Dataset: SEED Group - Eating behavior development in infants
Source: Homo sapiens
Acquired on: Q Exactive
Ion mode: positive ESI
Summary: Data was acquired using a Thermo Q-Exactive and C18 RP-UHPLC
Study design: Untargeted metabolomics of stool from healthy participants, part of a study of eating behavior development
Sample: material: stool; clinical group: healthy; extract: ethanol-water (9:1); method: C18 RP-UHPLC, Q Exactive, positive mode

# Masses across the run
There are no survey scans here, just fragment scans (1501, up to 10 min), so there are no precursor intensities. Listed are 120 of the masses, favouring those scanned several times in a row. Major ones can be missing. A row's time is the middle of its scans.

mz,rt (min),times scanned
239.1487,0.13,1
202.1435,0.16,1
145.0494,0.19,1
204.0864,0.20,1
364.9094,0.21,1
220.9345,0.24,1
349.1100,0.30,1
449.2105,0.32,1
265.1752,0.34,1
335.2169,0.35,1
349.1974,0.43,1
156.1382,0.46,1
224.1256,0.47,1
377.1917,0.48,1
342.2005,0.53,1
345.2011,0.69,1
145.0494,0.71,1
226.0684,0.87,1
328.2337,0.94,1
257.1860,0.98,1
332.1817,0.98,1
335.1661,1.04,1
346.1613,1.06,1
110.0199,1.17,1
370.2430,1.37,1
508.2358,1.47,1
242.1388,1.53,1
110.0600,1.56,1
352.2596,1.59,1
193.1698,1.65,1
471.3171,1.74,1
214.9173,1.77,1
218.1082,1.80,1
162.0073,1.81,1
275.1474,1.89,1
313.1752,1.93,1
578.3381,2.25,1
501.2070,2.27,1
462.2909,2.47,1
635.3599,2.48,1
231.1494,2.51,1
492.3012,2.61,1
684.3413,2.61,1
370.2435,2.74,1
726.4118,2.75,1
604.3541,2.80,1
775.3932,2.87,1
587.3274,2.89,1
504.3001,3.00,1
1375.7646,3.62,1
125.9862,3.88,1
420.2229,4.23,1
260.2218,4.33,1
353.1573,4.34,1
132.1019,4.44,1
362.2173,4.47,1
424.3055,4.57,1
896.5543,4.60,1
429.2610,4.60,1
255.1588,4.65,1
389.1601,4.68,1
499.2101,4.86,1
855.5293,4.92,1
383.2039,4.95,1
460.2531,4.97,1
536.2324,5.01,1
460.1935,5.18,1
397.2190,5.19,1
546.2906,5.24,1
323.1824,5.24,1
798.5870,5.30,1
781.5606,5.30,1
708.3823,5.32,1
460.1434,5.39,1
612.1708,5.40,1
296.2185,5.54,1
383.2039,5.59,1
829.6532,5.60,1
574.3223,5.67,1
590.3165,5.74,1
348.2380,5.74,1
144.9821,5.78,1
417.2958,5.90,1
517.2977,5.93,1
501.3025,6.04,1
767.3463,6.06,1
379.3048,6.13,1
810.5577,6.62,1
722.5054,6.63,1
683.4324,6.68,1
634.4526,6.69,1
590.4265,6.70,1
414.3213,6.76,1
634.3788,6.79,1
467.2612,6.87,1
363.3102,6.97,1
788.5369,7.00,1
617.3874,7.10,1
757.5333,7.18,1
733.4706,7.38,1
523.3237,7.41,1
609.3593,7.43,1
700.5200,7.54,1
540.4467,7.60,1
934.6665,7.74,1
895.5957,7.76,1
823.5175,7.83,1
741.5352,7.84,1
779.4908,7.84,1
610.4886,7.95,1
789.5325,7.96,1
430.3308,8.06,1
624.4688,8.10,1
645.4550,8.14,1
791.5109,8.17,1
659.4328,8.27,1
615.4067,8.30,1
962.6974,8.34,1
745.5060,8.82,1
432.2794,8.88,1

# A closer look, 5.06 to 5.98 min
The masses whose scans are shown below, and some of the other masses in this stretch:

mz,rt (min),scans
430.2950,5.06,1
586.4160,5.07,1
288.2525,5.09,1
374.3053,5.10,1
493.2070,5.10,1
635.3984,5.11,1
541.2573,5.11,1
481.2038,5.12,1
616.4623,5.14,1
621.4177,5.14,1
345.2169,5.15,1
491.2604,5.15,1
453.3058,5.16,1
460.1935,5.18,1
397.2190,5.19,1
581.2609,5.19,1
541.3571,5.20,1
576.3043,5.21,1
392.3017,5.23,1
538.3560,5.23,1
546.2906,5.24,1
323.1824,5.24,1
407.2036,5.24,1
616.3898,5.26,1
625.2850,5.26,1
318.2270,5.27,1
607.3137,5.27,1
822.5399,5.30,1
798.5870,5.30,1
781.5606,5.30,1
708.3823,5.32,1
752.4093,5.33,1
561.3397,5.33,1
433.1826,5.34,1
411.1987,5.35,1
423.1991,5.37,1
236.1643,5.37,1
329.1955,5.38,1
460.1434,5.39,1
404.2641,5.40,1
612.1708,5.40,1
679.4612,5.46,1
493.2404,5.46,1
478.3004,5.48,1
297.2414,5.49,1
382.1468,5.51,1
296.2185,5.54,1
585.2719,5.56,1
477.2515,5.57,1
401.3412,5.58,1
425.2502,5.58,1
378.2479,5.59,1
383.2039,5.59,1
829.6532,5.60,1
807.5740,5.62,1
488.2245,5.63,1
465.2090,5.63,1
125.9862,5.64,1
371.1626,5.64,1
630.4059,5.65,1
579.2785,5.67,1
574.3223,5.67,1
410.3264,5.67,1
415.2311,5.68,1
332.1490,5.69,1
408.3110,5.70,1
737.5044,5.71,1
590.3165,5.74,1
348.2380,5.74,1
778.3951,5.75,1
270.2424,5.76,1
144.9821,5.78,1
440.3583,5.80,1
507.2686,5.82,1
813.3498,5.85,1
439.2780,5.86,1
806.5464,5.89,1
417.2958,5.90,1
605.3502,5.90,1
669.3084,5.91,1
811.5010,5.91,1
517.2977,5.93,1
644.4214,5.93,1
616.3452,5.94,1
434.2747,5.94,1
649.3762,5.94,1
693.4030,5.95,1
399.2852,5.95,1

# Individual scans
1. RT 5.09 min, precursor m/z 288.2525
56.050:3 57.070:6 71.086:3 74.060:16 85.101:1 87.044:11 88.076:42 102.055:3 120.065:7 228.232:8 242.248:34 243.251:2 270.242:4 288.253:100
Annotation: Likely formula C16H33NO3 ([M+H]+, ion C16H34NO3+). (p = 0.96). Class: Carboxylic acids and derivatives.
Candidates for C16H33NO3 [M+H]+, with the chance of each: 2-[dodecyl(2-hydroxyethyl)amino]acetic acid, CCCCCCCCCCCCN(CCO)CC(=O)O: 0.25; something else: 0.75
Peak assignments: 288.253 = C16H34NO3+ precursor; 270.242 = C16H32NO2+ (H2O lost); 242.248 = C15H32NO+ (CH2O2 lost); 228.232 = C14H30NO+ (C2H4O2 lost); 120.065 = C4H10NO3+; 102.055 = C4H8NO2+; 88.076 = C4H10NO+; 87.044 = C4H7O2+; 74.060 = C3H8NO+; 71.086 = C5H11+; 57.070 = C4H9+; 56.050 = C3H6N+

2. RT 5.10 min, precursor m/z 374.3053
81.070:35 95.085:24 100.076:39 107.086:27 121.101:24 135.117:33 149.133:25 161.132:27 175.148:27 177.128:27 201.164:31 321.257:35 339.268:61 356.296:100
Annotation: Level 3: related to the [M+H-H2O]+ ion of ChenoDeoxyCholic acid, CC(CCC(=O)O)C1CCC2C3C(O)CC4CC(O)CCC4(C)C3CCC12C, with +HN -O (-0.9840 Da). Ion formula C24H40NO2+. Probably O replaced by NH (such as acid to amide); the site is not known. The formula is firmer than the structure.
Peak assignments: 356.296 = C24H38NO+ (H2O lost); 339.268 = C24H35O+ (H2O + NH3 lost); 321.257 = C24H33+ (2 H2O + NH3 lost); 201.164 = C15H21+; 177.128 = C12H17O+; 175.148 = C13H19+; 161.132 = C12H17+; 149.133 = C11H17+; 135.117 = C10H15+; 121.101 = C9H13+; 107.086 = C8H11+; 100.076 = C5H10NO+; 95.085 = C7H11+; 81.070 = C6H9+

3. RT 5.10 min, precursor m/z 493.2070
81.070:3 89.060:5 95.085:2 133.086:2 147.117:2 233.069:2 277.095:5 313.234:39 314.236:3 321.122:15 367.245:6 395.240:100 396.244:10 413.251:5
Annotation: Ion formula probably C20H38NaO10S+. (p = 0.51).
Peak assignments: 413.251 = C20H38NaO7+ (SO3 lost); 395.240 = C20H36NaO6+ (H2O4S lost); 367.245 = C19H36NaO5+; 313.234 = C16H34NaO4+; 89.060 = C4H9O2+

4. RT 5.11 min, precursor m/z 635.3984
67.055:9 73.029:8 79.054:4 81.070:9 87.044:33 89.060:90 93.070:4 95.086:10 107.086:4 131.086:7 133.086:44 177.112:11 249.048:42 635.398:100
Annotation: Likely formula C30H60O12 ([M+Na]+, ion C30H60NaO12+). Another ion of the same compound would help confirm this. (p = 0.88).
Peak assignments: 635.398 = C30H60NaO12+ precursor; 177.112 = C8H17O4+; 131.086 = C10H11+; 107.086 = C8H11+; 95.086 = C7H11+; 93.070 = C7H9+; 89.060 = C4H9O2+; 87.044 = C4H7O2+; 81.070 = C6H9+; 79.054 = C6H7+; 73.029 = C3H5O2+; 67.055 = C5H7+

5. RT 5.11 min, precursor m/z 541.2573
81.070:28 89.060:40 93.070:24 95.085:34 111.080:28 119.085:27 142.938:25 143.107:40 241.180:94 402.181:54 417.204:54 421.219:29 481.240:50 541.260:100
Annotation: By mass alone: 143.107 C8H15O2+, 119.085 C9H11+, 111.080 C7H11O+, 95.085 C7H11+, 93.070 C7H9+, 89.060 C4H9O2+, 81.070 C6H9+. Possible markers: 89.060 (polyethylene glycol unit).

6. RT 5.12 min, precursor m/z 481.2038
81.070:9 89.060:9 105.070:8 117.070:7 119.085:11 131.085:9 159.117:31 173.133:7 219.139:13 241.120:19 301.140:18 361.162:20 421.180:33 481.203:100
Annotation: Likely formula C22H34O10 ([M+Na]+, ion C22H34NaO10+). (p = 0.82).
Peak assignments: 481.203 = C22H34NaO10+ precursor; 361.162 = C18H26NaO6+; 301.140 = C16H22NaO4+; 241.120 = C14H18NaO2+; 219.139 = C14H19O2+; 173.133 = C13H17+; 159.117 = C12H15+; 131.085 = C10H11+; 119.085 = C9H11+; 117.070 = C9H9+; 105.070 = C8H9+; 89.060 = C4H9O2+; 81.070 = C6H9+

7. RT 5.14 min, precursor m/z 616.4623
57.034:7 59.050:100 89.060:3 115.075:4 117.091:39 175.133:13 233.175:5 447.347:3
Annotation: Likely PPG (10), CC(O)COC(C)COC(C)COC(C)COC(C)COC(C)COC(C)COC(C)COC(C)COC(C)CO (C30H62O11, [M+NH4]+). (p = 0.81). Class: Organooxygen compounds.
Candidates for C30H62O11 [M+NH4]+, with the chance of each: PPG (10), CC(O)COC(C)COC(C)COC(C)COC(C)COC(C)COC(C)COC(C)COC(C)COC(C)CO: 0.81; CC(O)COC(C)COC(C)COC(C)COC(C)COCC(C)OCC(C)OCC(C)OCC(C)OCC(C)O: 0.06; something else: 0.13
Peak assignments: 233.175 = C12H25O4+; 175.133 = C9H19O3+; 117.091 = C6H13O2+; 115.075 = C6H11O2+; 59.050 = C3H7O+; 57.034 = C3H5O+

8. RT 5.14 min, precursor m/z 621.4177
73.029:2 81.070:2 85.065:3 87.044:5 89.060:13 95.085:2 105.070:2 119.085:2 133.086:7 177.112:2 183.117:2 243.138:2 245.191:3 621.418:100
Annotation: Elutes with scan 7, and the two masses fit one molecule, C30H62O11, as [M+NH4]+ there and [M+Na]+ here. From this scan alone: [M+Na]+ of C30H62O11; a weak lead is CCCCCCCCCCOCCOCCOCCOCCOCCOCCOCCOCCOCCOCCO or something close to it. This scan alone may not settle the call. (p = 0.62).
Peak assignments: 621.418 = C30H62NaO11+ precursor; 245.191 = C17H25O+; 243.138 = C16H19O2+; 183.117 = C14H15+; 177.112 = C8H17O4+; 119.085 = C9H11+; 105.070 = C8H9+; 95.085 = C7H11+; 89.060 = C4H9O2+; 87.044 = C4H7O2+; 85.065 = C5H9O+; 81.070 = C6H9+; 73.029 = C3H5O2+

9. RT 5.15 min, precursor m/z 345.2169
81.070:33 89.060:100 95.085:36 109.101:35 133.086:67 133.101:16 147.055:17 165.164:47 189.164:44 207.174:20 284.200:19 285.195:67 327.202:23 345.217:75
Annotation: Likely formula C20H28N2O3 ([M+H]+, ion C20H29N2O3+). This scan alone may not settle the call. (p = 0.80).
Peak assignments: 345.217 = C20H29N2O3+ precursor; 285.195 = C18H25N2O+ (C2H4O2 lost); 284.200 = C19H26NO+ (CH3NO2 lost); 207.174 = C14H23O+; 189.164 = C14H21+; 165.164 = C12H21+; 147.055 = C8H7N2O+; 109.101 = C8H13+; 95.085 = C7H11+; 81.070 = C6H9+

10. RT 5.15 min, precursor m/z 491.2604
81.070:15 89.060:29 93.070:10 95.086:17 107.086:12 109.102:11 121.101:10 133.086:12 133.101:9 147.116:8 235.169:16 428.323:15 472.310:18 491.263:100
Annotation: Ion formula probably C22H44KO9+. Another ion of the same compound would help confirm this. (p = 0.61).
Peak assignments: 491.263 = C22H44KO9+ precursor; 235.169 = C15H23O2+; 147.116 = C11H15+; 121.101 = C9H13+; 109.102 = C8H13+; 107.086 = C8H11+; 95.086 = C7H11+; 93.070 = C7H9+; 89.060 = C4H9O2+; 81.070 = C6H9+

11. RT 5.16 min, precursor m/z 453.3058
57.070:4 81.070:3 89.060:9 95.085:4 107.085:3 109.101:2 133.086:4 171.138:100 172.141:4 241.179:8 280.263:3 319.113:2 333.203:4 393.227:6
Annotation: Likely formula C22H44O9 ([M+H]+, ion C22H45O9+). (p = 0.76).
Candidates for C22H44O9 [M+H]+, with the chance of each: CCCCCCCC(=O)OCCOCCOCCOCCOCCOCCOCCO: 0.13; CCCCC(CC)C(=O)OCCOCCOCCOCCOCCOCCOCCO: 0.04; something else: 0.83
Peak assignments: 241.179 = C14H25O3+; 171.138 = C10H19O2+; 95.085 = C7H11+; 89.060 = C4H9O2+

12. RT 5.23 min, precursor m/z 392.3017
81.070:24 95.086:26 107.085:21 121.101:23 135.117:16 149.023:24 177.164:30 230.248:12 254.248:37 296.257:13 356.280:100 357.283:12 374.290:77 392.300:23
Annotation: Likely formula C20H41NO6 ([M+H]+, ion C20H42NO6+). (p = 0.85).
Peak assignments: 392.300 = C20H42NO6+ precursor; 374.290 = C20H40NO5+ (H2O lost); 356.280 = C20H38NO4+ (2 H2O lost); 254.248 = C16H32NO+; 230.248 = C14H32NO+; 177.164 = C13H21+; 135.117 = C10H15+; 121.101 = C9H13+; 107.085 = C8H11+; 95.086 = C7H11+; 81.070 = C6H9+

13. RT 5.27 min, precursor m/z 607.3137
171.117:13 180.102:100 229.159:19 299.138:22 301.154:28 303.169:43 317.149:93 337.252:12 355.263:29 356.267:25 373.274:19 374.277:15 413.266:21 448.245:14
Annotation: Ion formula probably C28H48NO13+. The selected precursor is its M+1 isotope peak.

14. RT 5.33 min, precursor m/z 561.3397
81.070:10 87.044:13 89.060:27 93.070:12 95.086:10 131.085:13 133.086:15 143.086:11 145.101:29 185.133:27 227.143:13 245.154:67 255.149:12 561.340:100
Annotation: Likely formula C30H50O8 ([M+Na]+, ion C30H50NaO8+). (p = 0.92).
Peak assignments: 561.340 = C30H50NaO8+ precursor; 245.154 = C16H21O2+; 227.143 = C16H19O+; 185.133 = C14H17+; 145.101 = C11H13+; 143.086 = C11H11+; 131.085 = C10H11+; 95.086 = C7H11+; 93.070 = C7H9+; 87.044 = C4H7O2+; 81.070 = C6H9+

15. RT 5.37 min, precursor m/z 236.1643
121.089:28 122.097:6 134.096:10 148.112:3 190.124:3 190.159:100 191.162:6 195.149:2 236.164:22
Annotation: Likely formula C14H21NO2 ([M+H]+, ion C14H22NO2+). (p = 1.00). Class: Carboxylic acids and derivatives.
Candidates for C14H21NO2 [M+H]+, with the chance of each: 2-(2,6-dimethylanilino)-4-methylpentanoic acid, Cc1cccc(C)c1NC(CC(C)C)C(=O)O: 0.11; 2-(3,5-dimethylanilino)-4-methylpentanoic acid, Cc1cc(C)cc(NC(CC(C)C)C(=O)O)c1: 0.06; something else: 0.83
Peak assignments: 236.164 = C14H22NO2+ precursor; 190.159 = C13H20N+ (CH2O2 lost); 134.096 = C9H12N+; 122.097 = C8H12N+; 121.089 = C8H11N+•

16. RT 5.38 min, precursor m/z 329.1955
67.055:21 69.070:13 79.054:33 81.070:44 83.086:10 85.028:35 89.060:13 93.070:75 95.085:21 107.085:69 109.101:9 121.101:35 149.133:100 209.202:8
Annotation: Likely formula C17H28O6 ([M+H]+, ion C17H29O6+). (p = 0.94).
Peak assignments: 149.133 = C11H17+; 121.101 = C9H13+; 109.101 = C8H13+; 107.085 = C8H11+; 95.085 = C7H11+; 93.070 = C7H9+; 89.060 = C4H9O2+; 85.028 = C4H5O2+; 83.086 = C6H11+; 81.070 = C6H9+; 79.054 = C6H7+; 69.070 = C5H9+; 67.055 = C5H7+

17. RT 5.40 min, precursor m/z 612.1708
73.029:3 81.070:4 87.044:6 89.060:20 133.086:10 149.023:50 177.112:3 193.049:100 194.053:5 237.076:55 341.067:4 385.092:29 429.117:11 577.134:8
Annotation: [M+NH4]+ of C30H26O13; a weak lead is O=C(O)c1ccc(C(=O)OCCOC(=O)c2ccc(C(=O)OCCOC(=O)c3ccc(C(=O)OCCO)cc3)cc2)cc1 or something close to it. (p = 0.50). Class: Carboxylic acids and derivatives.
Candidates for C30H26O13 [M+NH4]+, with the chance of each: O=C(O)c1ccc(C(=O)OCCOC(=O)c2ccc(C(=O)OCCOC(=O)c3ccc(C(=O)OCCO)cc3)cc2)cc1: 0.26; something else: 0.74
Peak assignments: 577.134 = C30H25O12+ (H2O + NH3 lost); 429.117 = C22H21O9+; 385.092 = C20H17O8+; 237.076 = C12H13O5+; 193.049 = C10H9O4+; 149.023 = C8H5O3+; 89.060 = C4H9O2+; 87.044 = C4H7O2+

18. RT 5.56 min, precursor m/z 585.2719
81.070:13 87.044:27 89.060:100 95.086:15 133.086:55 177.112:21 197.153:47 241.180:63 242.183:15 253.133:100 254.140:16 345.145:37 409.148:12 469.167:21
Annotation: Likely formula C33H36N4O6 ([M+H]+, ion C33H37N4O6+). (p = 0.89). Class: Tetrapyrroles and derivatives. This scan alone may not settle the call.
Candidates for C33H36N4O6 [M+H]+, with the chance of each: C=CC1=C(C)C(=Cc2[nH]c(Cc3[nH]c(C=C4NC(=O)C(C)=C4CCC(=O)O)c(CCC(=O)O)c3C)c(C)c2C=C)NC1=O: 0.05; C=CC1=C(C)C(=O)NC1=Cc1[nH]c(Cc2[nH]c(C=C3NC(=O)C(C)=C3CCC(=O)O)c(CCC(=O)O)c2C)c(C)c1C=C: 0.05; C=CC1=C(C)C(=O)NC1=Cc1[nH]c(Cc2[nH]c(C=C3NC(=O)C(C)=C3CCC(=O)O)c(CCC(=O)O)c2C)c(C=C)c1C: 0.04; something else: 0.86
Peak assignments: 469.167 = C30H21N4O2+; 345.145 = C18H21N2O5+; 254.140 = C16H18N2O+•; 253.133 = C16H17N2O+; 241.180 = C14H25O3+; 197.153 = C12H21O2+; 95.086 = C7H11+; 87.044 = C4H7O2+; 81.070 = C6H9+

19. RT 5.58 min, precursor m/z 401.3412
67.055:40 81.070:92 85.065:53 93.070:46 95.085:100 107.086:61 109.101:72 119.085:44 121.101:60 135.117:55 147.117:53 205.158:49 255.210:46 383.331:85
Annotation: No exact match. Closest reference: 24(S)-hydroxycholesterol, CC(C)C(O)CCC(C)C1CCC2C3CC=C4CC(O)CCC4(C)C3CCC12C ([M+H-H2O]+ 385.3465), shifted by +15.9949 (+O). That gives C27H45O2+. Most simply an extra oxygen (hydroxylated or oxidized form), position undetermined. Treat the relationship as a lead only.
Peak assignments: 383.331 = C27H43O+ (H2O lost); 255.210 = C19H27+; 205.158 = C14H21O+; 147.117 = C11H15+; 135.117 = C10H15+; 121.101 = C9H13+; 119.085 = C9H11+; 109.101 = C8H13+; 107.086 = C8H11+; 95.085 = C7H11+; 93.070 = C7H9+; 85.065 = C5H9O+; 81.070 = C6H9+; 67.055 = C5H7+

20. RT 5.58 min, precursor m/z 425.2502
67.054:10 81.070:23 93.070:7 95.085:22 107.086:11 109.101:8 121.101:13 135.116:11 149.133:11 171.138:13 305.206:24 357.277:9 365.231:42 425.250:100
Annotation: Likely formula C21H38O7 ([M+Na]+, ion C21H38NaO7+). (p = 0.92).
Peak assignments: 425.250 = C21H38NaO7+ precursor; 365.231 = C19H34NaO5+ (C2H4O2 lost); 171.138 = C10H19O2+; 149.133 = C11H17+; 135.116 = C10H15+; 121.101 = C9H13+; 109.101 = C8H13+; 107.086 = C8H11+; 95.085 = C7H11+; 93.070 = C7H9+; 81.070 = C6H9+; 67.054 = C5H7+

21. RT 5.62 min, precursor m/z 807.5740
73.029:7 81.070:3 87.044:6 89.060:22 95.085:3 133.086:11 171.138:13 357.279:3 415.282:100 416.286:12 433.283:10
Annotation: Ion formula probably C48H80NaO8+. (p = 0.81).
Peak assignments: 415.282 = C24H40NaO4+; 171.138 = C10H19O2+; 87.044 = C4H7O2+; 73.029 = C3H5O2+

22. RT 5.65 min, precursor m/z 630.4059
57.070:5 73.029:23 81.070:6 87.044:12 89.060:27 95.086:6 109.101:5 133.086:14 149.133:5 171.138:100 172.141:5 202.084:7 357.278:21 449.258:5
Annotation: Likely formula C29H56O13 ([M+NH4]+, ion C29H60NO13+). (p = 0.94). Class: Carboxylic acids and derivatives.
Candidates for C29H56O13 [M+NH4]+, with the chance of each: CCCCCCCC(=O)OCCOCCOCCOCCOCCOCCOCCOCCOCCOCCC(=O)O: 0.42; CCCCCCCC(=O)OCCOCCOCCOCCOCCOCCOCCOCCOCCOCC(=O)OC: 0.14; CCCCC(CC)C(=O)OCCOCCOCCOCCOCCOCCOCCOCCOCCOCCC(=O)O: 0.08; something else: 0.36
Peak assignments: 171.138 = C10H19O2+; 149.133 = C11H17+; 109.101 = C8H13+; 95.086 = C7H11+; 89.060 = C4H9O2+; 87.044 = C4H7O2+; 81.070 = C6H9+; 73.029 = C3H5O2+; 57.070 = C4H9+

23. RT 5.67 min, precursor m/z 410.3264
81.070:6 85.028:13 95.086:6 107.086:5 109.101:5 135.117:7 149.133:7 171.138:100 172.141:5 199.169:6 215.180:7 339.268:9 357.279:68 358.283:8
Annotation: Likely ChenoDeoxyCholic acid, CC(CCC(=O)O)C1CCC2C3C(O)CC4CC(O)CCC4(C)C3CCC12C or a close isomer (C24H40O4, [M+NH4]+). (p = 0.76). Class: Steroids and steroid derivatives.
Peak assignments: 357.279 = C24H37O2+ (2 H2O + NH3 lost); 339.268 = C24H35O+; 215.180 = C16H23+; 199.169 = C12H23O2+; 171.138 = C10H19O2+; 149.133 = C11H17+; 135.117 = C10H15+; 109.101 = C8H13+; 107.086 = C8H11+; 95.086 = C7H11+; 85.028 = C4H5O2+; 81.070 = C6H9+

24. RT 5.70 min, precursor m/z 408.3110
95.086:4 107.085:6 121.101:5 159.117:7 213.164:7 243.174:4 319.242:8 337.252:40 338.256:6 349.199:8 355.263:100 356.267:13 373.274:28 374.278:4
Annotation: [M+NH4]+ of C24H38O4; a weak lead is 7alpha-hydroxy-3-oxo-5beta-cholan-24-oate, CC(CCC(=O)O)C1CCC2C3C(O)CC4CC(=O)CCC4(C)C3CCC12C or something close to it. (p = 0.68). Class: Steroids and steroid derivatives.
Peak assignments: 373.274 = C24H37O3+ (H2O + NH3 lost); 355.263 = C24H35O2+ (2 H2O + NH3 lost); 337.252 = C24H33O+; 319.242 = C24H31+; 213.164 = C16H21+; 159.117 = C12H15+; 121.101 = C9H13+; 107.085 = C8H11+; 95.086 = C7H11+

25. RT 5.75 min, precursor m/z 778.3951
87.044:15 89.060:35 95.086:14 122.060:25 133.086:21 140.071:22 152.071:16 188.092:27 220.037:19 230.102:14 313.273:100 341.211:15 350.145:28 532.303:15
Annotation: By mass alone: 152.071 C8H10NO2+, 140.071 C7H10NO2+, 122.060 C7H8NO+, 95.086 C7H11+, 89.060 C4H9O2+, 87.044 C4H7O2+. Possible markers: 89.060 (polyethylene glycol unit).

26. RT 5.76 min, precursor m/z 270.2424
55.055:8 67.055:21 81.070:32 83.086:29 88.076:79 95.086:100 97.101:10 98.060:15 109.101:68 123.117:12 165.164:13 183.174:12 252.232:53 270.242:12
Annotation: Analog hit: N-lauroylethanolamine | CCCCCCCCCCCC(=O)NCCO | [M+H]+ | delta +26.0157 | +C2H2. Ion C16H32NO2+, neutral C16H31NO2. Probably C2H2 more (two carbons and a double bond); the site is not known. The link is tentative.
Peak assignments: 270.242 = C16H32NO2+ precursor; 252.232 = C16H30NO+ (H2O lost); 123.117 = C9H15+; 109.101 = C8H13+; 97.101 = C7H13+; 95.086 = C7H11+; 88.076 = C4H10NO+; 83.086 = C6H11+; 81.070 = C6H9+; 67.055 = C5H7+; 55.055 = C4H7+

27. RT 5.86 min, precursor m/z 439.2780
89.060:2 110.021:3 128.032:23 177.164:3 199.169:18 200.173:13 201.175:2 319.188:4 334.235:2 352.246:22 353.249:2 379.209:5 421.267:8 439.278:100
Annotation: Likely formula C21H40N2O6 ([M+Na]+, ion C21H40N2NaO6+). (p = 0.93).
Candidates for C21H40N2O6 [M+Na]+, with the chance of each: CCCCCCCCCCCCCC(O)CC(=O)NCC(=O)NC(CO)C(=O)O (in silico): 0.08; CC(C)CCCCCCCCCCC(O)CC(=O)NCC(=O)NC(CO)C(=O)O (in silico): 0.05; something else: 0.87
Peak assignments: 439.278 = C21H40N2NaO6+ precursor; 421.267 = C21H38N2NaO5+ (H2O lost); 379.209 = C19H32NaO6+ (C2H8N2 lost); 352.246 = C18H35NNaO4+ (C3H5NO2 lost); 334.235 = C18H33NNaO3+; 319.188 = C17H28NaO4+; 199.169 = C12H23O2+; 177.164 = C13H21+; 128.032 = C3H7NNaO3+; 110.021 = C3H5NNaO2+

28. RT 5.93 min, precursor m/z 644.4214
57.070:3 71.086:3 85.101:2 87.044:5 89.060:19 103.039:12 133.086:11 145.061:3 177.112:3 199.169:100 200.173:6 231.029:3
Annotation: Likely CCCCCCCCCC(=O)OCCOCCOCCOCCOCCOCCOCCOCCOCCOCC(=O)O (C30H58O13, [M+NH4]+). (p = 0.78). Class: Carboxylic acids and derivatives.
Candidates for C30H58O13 [M+NH4]+, with the chance of each: CCCCCCCCCC(=O)OCCOCCOCCOCCOCCOCCOCCOCCOCCOCC(=O)O: 0.78; something else: 0.22
Peak assignments: 199.169 = C12H23O2+ from *CCOC(=O)CCCCCCCCC; 103.039 = C4H7O3+ from *CCOCC(=O)O; 89.060 = C4H9O2+; 87.044 = C4H7O2+

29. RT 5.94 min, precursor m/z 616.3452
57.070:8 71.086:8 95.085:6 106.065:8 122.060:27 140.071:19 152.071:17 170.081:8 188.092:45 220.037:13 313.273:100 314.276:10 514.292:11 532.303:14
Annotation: Likely formula C27H54NO12P ([M+H]+, ion C27H55NO12P+). (p = 0.95). Class: Glycerophospholipids.
Candidates for C27H54NO12P [M+H]+, with the chance of each: CCCCCCCCCCCCCCCC(=O)OCC(O)COP(=O)(O)OCCNCC1(O)OCC(O)C(O)C1O: 0.24; CCCCCCCCCCCCCCCC(=O)OC(CO)COP(=O)(O)OCCNCC1(O)OCC(O)C(O)C1O: 0.09; something else: 0.67
Peak assignments: 532.303 = C26H47NO8P+; 514.292 = C26H45NO7P+; 313.273 = C19H37O3+; 220.037 = C7H11NO5P+; 188.092 = C8H14NO4+; 170.081 = C8H12NO3+; 152.071 = C8H10NO2+; 140.071 = C7H10NO2+; 122.060 = C7H8NO+; 106.065 = C7H8N+; 95.085 = C7H11+; 71.086 = C5H11+; 57.070 = C4H9+

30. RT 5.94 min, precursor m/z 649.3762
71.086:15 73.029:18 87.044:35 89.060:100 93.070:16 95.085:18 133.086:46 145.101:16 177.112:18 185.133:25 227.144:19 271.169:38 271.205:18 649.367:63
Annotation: Elutes with scan 28, and the two masses fit one molecule, C30H58O13, as [M+NH4]+ there and [M+Na]+ here. From this scan alone: By mass alone: 145.101 C11H13+, 95.085 C7H11+, 93.070 C7H9+, 89.060 C4H9O2+, 87.044 C4H7O2+, 73.029 C3H5O2+, 71.086 C5H11+. Possible markers: 89.060 (polyethylene glycol unit). Ranked ion formulas (unconfirmed): C30H58NaO13+, score 0.11; C36H57O8S+, score 0.10.

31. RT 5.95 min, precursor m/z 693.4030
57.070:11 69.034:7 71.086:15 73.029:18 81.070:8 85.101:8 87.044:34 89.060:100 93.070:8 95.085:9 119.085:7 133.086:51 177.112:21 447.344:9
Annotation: Ion formula probably C32H62NaO14+. (p = 0.51).
Candidates for C32H62O14 [M+Na]+, with the chance of each: CCCCCCCCCC(=O)OCCOCCOCCOCCOCCOCCOCCOCCOCCOCCOCC(=O)O: 0.38; something else: 0.62
Peak assignments: 447.344 = C26H48NaO4+; 177.112 = C8H17O4+; 119.085 = C9H11+; 95.085 = C7H11+; 93.070 = C7H9+; 89.060 = C4H9O2+; 87.044 = C4H7O2+; 85.101 = C6H13+; 81.070 = C6H9+; 73.029 = C3H5O2+; 71.086 = C5H11+; 69.034 = C4H5O+; 57.070 = C4H9+

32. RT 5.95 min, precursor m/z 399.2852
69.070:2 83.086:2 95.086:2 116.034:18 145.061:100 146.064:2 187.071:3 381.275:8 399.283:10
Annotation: The ion is C21H39N2O5+. (p = 0.92). Class: Carboxylic acids and derivatives.
Peak assignments: 399.283 = C21H39N2O5+ precursor; 381.275 = C21H37N2O4+ (H2O lost); 145.061 = C5H9N2O3+; 116.034 = C4H6NO3+

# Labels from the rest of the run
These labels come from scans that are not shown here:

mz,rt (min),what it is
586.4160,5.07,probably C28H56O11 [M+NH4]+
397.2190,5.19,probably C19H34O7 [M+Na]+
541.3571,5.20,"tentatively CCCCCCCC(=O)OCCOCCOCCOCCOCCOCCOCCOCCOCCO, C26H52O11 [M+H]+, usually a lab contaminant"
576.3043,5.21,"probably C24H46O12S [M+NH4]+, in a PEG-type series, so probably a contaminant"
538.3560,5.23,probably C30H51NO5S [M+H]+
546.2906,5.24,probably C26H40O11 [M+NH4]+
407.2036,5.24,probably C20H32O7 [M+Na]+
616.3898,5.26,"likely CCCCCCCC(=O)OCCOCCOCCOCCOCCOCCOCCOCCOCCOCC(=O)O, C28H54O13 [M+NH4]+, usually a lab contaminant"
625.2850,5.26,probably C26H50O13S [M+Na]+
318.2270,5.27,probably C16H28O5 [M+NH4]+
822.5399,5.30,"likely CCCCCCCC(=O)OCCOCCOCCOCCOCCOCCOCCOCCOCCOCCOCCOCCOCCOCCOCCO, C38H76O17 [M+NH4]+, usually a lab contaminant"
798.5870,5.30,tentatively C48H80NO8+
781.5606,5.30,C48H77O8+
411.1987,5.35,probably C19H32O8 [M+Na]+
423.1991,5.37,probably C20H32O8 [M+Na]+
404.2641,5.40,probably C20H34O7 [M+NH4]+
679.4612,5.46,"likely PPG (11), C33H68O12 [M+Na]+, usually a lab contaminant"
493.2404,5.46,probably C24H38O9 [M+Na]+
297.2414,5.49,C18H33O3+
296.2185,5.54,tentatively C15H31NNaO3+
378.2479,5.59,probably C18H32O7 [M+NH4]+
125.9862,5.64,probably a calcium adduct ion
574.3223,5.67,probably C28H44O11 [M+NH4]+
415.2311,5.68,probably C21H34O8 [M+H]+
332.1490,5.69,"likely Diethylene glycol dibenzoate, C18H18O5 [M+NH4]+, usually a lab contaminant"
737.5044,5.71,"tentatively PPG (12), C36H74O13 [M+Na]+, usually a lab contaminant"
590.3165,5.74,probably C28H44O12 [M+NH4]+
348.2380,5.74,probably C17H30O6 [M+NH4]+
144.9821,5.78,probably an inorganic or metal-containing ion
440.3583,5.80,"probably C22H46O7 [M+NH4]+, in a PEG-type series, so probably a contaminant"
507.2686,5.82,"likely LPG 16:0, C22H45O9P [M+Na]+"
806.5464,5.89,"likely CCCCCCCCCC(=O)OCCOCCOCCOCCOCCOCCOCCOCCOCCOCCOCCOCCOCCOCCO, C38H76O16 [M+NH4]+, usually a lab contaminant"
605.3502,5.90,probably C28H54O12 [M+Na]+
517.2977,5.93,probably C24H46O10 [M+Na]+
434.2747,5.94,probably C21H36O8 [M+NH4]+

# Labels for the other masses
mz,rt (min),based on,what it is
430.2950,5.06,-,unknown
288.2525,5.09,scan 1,probably C16H33NO3 [M+H]+
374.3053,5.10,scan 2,C24H40NO2+
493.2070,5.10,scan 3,tentatively C20H38NaO10S+
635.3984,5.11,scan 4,probably C30H60O12 [M+Na]+
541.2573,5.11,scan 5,unknown
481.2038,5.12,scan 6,probably C22H34O10 [M+Na]+
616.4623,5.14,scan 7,"likely PPG (10), C30H62O11 [M+NH4]+, usually a lab contaminant"
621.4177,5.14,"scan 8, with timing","tentatively CCCCCCCCCCOCCOCCOCCOCCOCCOCCOCCOCCOCCOCCO or an isomer, C30H62O11 [M+Na]+, usually a lab contaminant, though it may just be [M+Na]+ of the molecule that gives 616.4623 (likely PPG (10)), usually a lab contaminant"
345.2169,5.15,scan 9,probably C20H28N2O3 [M+H]+
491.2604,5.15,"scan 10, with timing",probably [M+K]+ of the molecule that gives 453.3058 (C22H44O9)
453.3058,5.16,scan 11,probably C22H44O9 [M+H]+
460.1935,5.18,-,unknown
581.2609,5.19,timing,"probably [M+Na]+ of the molecule that gives 576.3043 (C24H46O12S), in a PEG-type series, so probably a contaminant"
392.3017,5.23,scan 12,probably C20H41NO6 [M+H]+
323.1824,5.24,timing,probably [M+Na]+ of the molecule that gives 318.2270 (C16H28O5)
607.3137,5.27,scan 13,perhaps an isotope peak of C28H48NO13+
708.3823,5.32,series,"likely an ethoxylated polymer, in a series with steps of C2H4O"
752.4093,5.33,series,"likely an ethoxylated polymer, in a series with steps of C2H4O"
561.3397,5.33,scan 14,probably C30H50O8 [M+Na]+
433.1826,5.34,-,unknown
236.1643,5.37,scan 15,probably C14H21NO2 [M+H]+
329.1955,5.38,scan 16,probably C17H28O6 [M+H]+
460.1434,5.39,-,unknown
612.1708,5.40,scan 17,"tentatively O=C(O)c1ccc(C(=O)OCCOC(=O)c2ccc(C(=O)OCCOC(=O)c3ccc(C(=O)OCCO)cc3)cc2)cc1 or an isomer, C30H26O13 [M+NH4]+, usually a lab contaminant"
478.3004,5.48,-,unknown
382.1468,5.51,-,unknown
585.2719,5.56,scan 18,probably C33H36N4O6 [M+H]+
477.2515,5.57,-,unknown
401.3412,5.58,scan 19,C27H45O2+
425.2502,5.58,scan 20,probably C21H38O7 [M+Na]+
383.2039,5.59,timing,probably [M+Na]+ of the molecule that gives 378.2479 (C18H32O7)
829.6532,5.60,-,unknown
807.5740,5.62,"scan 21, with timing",probably [2M+Na]+ of the molecule that gives 410.3264 (likely ChenoDeoxyCholic acid or an isomer)
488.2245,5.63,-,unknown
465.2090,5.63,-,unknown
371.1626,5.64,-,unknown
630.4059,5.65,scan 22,probably C29H56O13 [M+NH4]+
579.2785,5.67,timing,probably [M+Na]+ of the molecule that gives 574.3223 (C28H44O11)
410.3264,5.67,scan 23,"likely ChenoDeoxyCholic acid or an isomer, C24H40O4 [M+NH4]+"
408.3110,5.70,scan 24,"tentatively 7alpha-hydroxy-3-oxo-5beta-cholan-24-oate or an isomer, C24H38O4 [M+NH4]+"
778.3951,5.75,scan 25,unknown
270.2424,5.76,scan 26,probably C16H31NO2 [M+H]+
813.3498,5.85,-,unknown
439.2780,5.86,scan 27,probably C21H40N2O6 [M+Na]+
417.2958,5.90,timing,probably [M+H]+ of the molecule that gives 439.2780 (C21H40N2O6)
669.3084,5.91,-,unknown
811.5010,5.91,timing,"probably [M+Na]+ of the molecule that gives 806.5464 (C38H76O16), usually a lab contaminant"
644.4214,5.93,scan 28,"likely CCCCCCCCCC(=O)OCCOCCOCCOCCOCCOCCOCCOCCOCCOCC(=O)O, C30H58O13 [M+NH4]+, usually a lab contaminant"
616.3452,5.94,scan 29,probably C27H54NO12P [M+H]+
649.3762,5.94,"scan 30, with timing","probably [M+Na]+ of the molecule that gives 644.4214 (C30H58O13), usually a lab contaminant"
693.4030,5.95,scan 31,tentatively C32H62NaO14+
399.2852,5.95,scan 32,C21H39N2O5+

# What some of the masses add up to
- At 5.16 min, 2 masses probably come from one molecule, C22H44O9: 453.3058 [M+H]+ and 491.2604 [M+K]+.
- At 5.21 min, 2 masses probably come from one molecule, C24H46O12S, in a PEG-type series, so probably a contaminant: 576.3043 [M+NH4]+ and 581.2609 [M+Na]+.
- At 5.27 min, 2 masses probably come from one molecule, C16H28O5: 318.2270 [M+NH4]+ and 323.1824 [M+Na]+.
- At 5.59 min, 2 masses probably come from one molecule, C18H32O7: 378.2479 [M+NH4]+ and 383.2039 [M+Na]+.
- At 5.67 min, 2 masses probably come from one molecule, C28H44O11: 574.3223 [M+NH4]+ and 579.2785 [M+Na]+.
- At 5.67 min, 2 masses probably come from one molecule, likely ChenoDeoxyCholic acid or an isomer (C24H40O4): 410.3264 [M+NH4]+ and 807.5740 [2M+Na]+.
- At 5.86 min, 2 masses probably come from one molecule, C21H40N2O6: 439.2780 [M+Na]+ and 417.2958 [M+H]+.
- At 5.89 min, 2 masses probably come from one molecule, likely CCCCCCCCCC(=O)OCCOCCOCCOCCOCCOCCOCCOCCOCCOCCOCCOCCOCCOCCO (C38H76O16), usually a lab contaminant: 806.5464 [M+NH4]+ and 811.5010 [M+Na]+.
- At 5.93 min, 2 masses probably come from one molecule, likely CCCCCCCCCC(=O)OCCOCCOCCOCCOCCOCCOCCOCCOCCOCC(=O)O (C30H58O13), usually a lab contaminant: 644.4214 [M+NH4]+ and 649.3762 [M+Na]+.